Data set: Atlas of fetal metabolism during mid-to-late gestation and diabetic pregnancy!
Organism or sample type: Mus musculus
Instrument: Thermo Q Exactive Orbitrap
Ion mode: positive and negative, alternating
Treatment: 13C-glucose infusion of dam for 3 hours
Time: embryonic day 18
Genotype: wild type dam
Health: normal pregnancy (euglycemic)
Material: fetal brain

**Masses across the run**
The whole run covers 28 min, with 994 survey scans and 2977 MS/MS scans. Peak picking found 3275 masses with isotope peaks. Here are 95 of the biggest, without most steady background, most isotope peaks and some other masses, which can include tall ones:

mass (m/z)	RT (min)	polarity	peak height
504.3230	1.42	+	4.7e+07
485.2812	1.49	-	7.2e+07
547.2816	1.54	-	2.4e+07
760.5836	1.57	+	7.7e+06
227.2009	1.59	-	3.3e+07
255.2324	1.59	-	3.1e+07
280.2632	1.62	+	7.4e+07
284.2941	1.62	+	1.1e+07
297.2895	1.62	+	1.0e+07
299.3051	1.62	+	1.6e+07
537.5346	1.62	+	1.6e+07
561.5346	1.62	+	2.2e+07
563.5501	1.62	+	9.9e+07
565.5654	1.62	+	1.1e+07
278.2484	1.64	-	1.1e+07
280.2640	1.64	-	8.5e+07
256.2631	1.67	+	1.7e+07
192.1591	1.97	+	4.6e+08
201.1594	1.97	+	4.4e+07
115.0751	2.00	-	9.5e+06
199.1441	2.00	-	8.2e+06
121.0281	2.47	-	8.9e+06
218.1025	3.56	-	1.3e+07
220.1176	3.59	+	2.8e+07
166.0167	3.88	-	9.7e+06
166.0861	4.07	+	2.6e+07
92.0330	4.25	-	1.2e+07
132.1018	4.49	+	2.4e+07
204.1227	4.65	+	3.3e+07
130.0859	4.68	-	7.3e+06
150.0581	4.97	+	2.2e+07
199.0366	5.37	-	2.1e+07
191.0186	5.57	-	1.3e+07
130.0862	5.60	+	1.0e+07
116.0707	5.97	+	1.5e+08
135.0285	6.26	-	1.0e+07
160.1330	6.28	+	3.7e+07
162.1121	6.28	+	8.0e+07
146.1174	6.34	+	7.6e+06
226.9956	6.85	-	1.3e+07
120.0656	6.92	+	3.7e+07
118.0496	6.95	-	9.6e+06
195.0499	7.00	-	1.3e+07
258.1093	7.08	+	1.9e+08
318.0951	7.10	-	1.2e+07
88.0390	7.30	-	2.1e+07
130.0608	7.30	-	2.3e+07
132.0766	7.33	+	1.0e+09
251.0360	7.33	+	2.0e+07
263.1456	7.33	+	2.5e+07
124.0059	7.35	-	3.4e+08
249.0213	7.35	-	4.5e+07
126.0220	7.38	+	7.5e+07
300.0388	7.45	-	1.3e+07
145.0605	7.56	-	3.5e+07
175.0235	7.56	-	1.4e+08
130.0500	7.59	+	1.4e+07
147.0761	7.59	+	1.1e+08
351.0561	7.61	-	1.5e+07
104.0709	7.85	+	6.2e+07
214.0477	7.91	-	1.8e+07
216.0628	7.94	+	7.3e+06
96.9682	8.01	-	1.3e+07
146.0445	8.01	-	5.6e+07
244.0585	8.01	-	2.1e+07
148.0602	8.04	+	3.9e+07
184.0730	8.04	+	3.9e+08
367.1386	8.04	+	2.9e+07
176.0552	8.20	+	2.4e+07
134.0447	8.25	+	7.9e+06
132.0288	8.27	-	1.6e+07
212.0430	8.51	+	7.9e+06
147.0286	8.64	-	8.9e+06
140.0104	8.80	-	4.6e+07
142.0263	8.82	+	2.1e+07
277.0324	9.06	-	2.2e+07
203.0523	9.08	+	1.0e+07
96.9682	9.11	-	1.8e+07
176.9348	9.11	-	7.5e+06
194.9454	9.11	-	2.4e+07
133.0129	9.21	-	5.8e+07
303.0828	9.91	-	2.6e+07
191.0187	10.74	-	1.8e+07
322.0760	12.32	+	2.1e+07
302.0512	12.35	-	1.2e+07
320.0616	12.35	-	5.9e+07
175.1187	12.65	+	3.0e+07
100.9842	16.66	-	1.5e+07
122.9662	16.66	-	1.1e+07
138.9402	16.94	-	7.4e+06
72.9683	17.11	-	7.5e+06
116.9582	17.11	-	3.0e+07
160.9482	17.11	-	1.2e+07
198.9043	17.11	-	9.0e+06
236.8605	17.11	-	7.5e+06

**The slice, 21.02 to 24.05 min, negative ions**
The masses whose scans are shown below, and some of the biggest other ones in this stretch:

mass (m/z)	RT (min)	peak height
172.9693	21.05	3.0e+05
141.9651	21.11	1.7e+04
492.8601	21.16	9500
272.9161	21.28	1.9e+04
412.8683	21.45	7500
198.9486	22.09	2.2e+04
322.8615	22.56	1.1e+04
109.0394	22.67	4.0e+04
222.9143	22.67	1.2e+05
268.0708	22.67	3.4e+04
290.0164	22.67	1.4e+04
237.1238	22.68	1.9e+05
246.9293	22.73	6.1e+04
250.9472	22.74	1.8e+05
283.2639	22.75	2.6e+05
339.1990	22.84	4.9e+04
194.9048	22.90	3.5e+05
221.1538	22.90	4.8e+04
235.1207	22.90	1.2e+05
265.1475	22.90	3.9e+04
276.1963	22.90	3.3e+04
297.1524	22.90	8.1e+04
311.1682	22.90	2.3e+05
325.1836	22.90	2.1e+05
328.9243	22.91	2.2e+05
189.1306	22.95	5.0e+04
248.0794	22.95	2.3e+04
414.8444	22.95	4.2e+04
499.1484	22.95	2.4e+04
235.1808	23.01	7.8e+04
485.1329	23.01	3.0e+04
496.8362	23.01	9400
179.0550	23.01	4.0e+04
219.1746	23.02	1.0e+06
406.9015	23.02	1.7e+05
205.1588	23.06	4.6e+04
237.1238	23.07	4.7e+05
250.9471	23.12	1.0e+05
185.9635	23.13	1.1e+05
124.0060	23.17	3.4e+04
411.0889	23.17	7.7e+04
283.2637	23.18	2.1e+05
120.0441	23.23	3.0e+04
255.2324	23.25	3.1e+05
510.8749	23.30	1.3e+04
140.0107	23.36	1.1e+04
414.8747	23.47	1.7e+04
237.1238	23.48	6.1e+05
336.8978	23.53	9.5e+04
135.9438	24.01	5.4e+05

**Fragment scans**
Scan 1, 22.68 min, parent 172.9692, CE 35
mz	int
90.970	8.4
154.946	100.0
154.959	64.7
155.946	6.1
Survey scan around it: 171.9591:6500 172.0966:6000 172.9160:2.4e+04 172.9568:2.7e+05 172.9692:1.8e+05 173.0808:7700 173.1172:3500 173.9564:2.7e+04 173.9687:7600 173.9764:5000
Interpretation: Likely inorganic or metal-containing ion. Estimated probability 0.80. The spectrum may be mixed.

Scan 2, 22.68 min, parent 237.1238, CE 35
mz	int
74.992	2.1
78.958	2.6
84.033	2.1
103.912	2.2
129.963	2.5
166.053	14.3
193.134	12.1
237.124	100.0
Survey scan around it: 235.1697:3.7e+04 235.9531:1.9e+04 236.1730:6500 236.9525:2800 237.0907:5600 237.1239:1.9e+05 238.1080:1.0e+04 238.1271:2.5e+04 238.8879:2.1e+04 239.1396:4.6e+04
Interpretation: Ion formula probably C12H17N2O3-. A better scan would help confirm this.

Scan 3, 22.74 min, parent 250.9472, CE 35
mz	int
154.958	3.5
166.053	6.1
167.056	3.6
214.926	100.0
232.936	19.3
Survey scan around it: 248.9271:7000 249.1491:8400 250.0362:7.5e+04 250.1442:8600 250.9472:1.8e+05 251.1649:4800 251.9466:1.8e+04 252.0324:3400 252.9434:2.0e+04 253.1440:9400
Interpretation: Likely inorganic or metal-containing ion. Estimated probability 0.80.

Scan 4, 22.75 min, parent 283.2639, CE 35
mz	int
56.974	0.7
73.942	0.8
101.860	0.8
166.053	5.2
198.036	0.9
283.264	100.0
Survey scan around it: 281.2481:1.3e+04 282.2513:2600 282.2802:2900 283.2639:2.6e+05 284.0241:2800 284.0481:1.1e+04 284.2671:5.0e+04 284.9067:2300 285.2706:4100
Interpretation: The ion is C18H35O2-.

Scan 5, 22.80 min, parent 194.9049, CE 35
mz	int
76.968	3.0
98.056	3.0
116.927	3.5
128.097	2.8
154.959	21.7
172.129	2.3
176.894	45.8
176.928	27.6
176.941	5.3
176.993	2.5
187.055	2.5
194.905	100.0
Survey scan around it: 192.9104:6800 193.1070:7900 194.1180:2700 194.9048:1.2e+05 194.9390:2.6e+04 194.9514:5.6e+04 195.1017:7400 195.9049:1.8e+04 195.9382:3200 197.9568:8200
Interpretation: Likely inorganic or metal-containing ion. Estimated probability 0.80.

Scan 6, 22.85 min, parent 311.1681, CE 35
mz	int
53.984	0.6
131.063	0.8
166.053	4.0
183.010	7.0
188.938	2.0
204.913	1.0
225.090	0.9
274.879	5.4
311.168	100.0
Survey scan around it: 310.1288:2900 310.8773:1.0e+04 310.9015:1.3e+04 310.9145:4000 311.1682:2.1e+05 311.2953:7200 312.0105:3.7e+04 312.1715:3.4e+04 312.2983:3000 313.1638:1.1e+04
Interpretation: Likely formula C17H28O3S ([M-H]-, ion C17H27O3S-).

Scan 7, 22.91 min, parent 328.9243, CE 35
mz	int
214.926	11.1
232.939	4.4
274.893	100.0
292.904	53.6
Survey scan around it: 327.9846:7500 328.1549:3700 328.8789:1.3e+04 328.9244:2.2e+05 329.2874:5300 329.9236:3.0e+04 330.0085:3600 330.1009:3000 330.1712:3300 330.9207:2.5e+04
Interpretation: Likely inorganic or metal-containing ion. Estimated probability 0.80.

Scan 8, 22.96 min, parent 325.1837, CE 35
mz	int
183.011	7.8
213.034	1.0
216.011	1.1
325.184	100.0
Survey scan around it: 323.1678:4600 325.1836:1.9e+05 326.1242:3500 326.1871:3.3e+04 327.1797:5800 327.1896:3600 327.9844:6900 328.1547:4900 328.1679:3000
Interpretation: Likely formula C18H30O3S ([M-H]-, ion C18H29O3S-).

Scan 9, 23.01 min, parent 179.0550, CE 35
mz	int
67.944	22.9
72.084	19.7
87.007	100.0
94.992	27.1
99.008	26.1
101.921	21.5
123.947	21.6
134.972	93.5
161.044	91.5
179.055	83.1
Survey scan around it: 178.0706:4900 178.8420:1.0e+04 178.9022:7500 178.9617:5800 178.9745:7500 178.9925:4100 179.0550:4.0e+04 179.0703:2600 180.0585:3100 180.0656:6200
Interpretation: The ion is C6H11O6-.

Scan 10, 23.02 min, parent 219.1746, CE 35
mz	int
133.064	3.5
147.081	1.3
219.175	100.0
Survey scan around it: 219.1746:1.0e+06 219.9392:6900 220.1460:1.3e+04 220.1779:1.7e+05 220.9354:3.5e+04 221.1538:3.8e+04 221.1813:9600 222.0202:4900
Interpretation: Ion formula probably C15H23O-.

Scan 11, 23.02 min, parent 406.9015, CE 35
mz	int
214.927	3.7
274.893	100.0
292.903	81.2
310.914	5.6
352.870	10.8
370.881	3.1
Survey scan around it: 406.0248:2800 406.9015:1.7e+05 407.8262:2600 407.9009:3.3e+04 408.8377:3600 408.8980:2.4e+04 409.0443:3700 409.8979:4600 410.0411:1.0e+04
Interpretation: Likely inorganic or metal-containing ion. Estimated probability 0.80.

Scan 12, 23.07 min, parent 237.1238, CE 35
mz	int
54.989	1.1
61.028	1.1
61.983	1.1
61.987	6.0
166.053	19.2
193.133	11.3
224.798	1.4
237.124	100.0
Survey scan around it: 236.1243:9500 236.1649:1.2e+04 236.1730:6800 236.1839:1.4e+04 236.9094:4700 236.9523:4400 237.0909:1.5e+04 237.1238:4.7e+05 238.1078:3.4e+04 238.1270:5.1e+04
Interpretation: Ion formula probably C12H17N2O3-. A better scan would help confirm this.

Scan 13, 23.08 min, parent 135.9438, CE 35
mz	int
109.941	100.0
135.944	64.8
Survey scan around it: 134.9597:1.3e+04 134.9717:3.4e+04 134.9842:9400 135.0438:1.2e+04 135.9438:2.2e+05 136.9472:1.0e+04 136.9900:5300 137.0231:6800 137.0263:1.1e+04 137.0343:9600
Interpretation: Likely inorganic or metal-containing ion. A better scan would help confirm this. Estimated probability 0.78.

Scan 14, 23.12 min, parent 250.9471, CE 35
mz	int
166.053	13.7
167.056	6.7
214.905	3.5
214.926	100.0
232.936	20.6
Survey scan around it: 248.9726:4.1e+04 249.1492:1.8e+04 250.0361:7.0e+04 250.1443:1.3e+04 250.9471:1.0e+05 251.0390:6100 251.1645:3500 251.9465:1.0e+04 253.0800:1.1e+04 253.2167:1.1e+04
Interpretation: Likely inorganic or metal-containing ion. Estimated probability 0.80.

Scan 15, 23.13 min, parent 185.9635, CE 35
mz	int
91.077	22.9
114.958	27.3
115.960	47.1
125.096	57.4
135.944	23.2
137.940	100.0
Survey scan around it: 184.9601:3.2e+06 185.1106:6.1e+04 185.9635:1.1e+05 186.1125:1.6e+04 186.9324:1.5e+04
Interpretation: Likely inorganic or metal-containing ion. Estimated probability 0.80.

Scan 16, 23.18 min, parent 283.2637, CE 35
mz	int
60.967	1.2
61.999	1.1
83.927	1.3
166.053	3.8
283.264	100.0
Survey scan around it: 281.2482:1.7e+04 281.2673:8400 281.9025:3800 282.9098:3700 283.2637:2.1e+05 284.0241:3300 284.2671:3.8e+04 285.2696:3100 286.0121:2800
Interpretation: The ion is C18H35O2-.

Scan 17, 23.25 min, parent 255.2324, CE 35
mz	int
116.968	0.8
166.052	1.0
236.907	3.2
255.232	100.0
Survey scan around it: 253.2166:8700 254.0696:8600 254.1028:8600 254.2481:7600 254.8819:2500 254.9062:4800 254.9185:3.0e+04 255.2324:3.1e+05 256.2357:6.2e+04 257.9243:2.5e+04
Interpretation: Ion formula probably C16H31O2-.

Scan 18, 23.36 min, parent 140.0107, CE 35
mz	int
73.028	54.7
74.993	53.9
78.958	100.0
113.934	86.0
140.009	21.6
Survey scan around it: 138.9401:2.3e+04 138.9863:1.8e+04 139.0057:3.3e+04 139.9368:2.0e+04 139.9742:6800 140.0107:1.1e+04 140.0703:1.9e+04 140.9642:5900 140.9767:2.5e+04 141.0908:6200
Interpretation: Likely inorganic or metal-containing ion. Estimated probability 0.80. The spectrum may be mixed.

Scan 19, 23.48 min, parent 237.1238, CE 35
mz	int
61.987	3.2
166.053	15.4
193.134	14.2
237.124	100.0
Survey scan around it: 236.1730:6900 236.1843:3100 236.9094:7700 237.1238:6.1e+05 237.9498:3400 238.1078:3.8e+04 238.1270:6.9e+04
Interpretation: Ion formula probably C12H17N2O3-. A better scan would help confirm this.

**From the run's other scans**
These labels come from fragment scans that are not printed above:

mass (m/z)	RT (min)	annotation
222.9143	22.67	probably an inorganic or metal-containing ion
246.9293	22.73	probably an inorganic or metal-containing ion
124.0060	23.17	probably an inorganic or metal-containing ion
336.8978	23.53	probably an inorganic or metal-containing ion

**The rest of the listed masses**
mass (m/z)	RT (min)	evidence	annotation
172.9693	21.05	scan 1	probably an inorganic or metal-containing ion
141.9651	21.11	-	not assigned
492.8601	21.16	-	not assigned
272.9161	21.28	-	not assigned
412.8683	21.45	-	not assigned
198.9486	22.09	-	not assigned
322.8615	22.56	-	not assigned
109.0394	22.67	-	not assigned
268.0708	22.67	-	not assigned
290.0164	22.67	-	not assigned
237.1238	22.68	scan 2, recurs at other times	tentatively C12H17N2O3- (perhaps background, or a peak's tail)
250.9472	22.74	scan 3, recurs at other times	probably an inorganic or metal-containing ion (perhaps background, or a peak's tail)
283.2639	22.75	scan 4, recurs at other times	probably C18H35O2- (perhaps background, or a peak's tail)
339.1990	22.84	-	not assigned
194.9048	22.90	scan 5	probably an inorganic or metal-containing ion
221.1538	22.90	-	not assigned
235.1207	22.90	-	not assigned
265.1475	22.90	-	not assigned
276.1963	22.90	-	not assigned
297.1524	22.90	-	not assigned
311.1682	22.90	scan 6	probably C17H28O3S [M-H]-
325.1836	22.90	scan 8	probably C18H30O3S [M-H]-
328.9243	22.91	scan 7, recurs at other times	probably an inorganic or metal-containing ion (perhaps background, or a peak's tail)
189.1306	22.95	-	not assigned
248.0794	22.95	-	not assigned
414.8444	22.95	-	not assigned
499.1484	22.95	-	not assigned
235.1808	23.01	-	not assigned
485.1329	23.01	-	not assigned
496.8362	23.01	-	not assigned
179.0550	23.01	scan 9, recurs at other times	probably C6H11O6- (perhaps background, or a peak's tail)
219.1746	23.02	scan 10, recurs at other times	tentatively C15H23O- (perhaps background, or a peak's tail)
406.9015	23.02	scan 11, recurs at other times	probably an inorganic or metal-containing ion (perhaps background, or a peak's tail)
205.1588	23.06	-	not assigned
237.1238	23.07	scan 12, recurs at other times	tentatively C12H17N2O3- (perhaps background, or a peak's tail)
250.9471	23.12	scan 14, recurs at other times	probably an inorganic or metal-containing ion (perhaps background, or a peak's tail)
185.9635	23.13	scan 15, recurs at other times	probably an inorganic or metal-containing ion (perhaps background, or a peak's tail)
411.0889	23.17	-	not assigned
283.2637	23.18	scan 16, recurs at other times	probably C18H35O2- (perhaps background, or a peak's tail)
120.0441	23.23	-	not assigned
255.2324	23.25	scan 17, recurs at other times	tentatively C16H31O2- (perhaps background, or a peak's tail)
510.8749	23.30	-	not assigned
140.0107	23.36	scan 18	probably an inorganic or metal-containing ion
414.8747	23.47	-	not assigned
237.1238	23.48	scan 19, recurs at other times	tentatively C12H17N2O3- (perhaps background, or a peak's tail)
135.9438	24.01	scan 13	probably an inorganic or metal-containing ion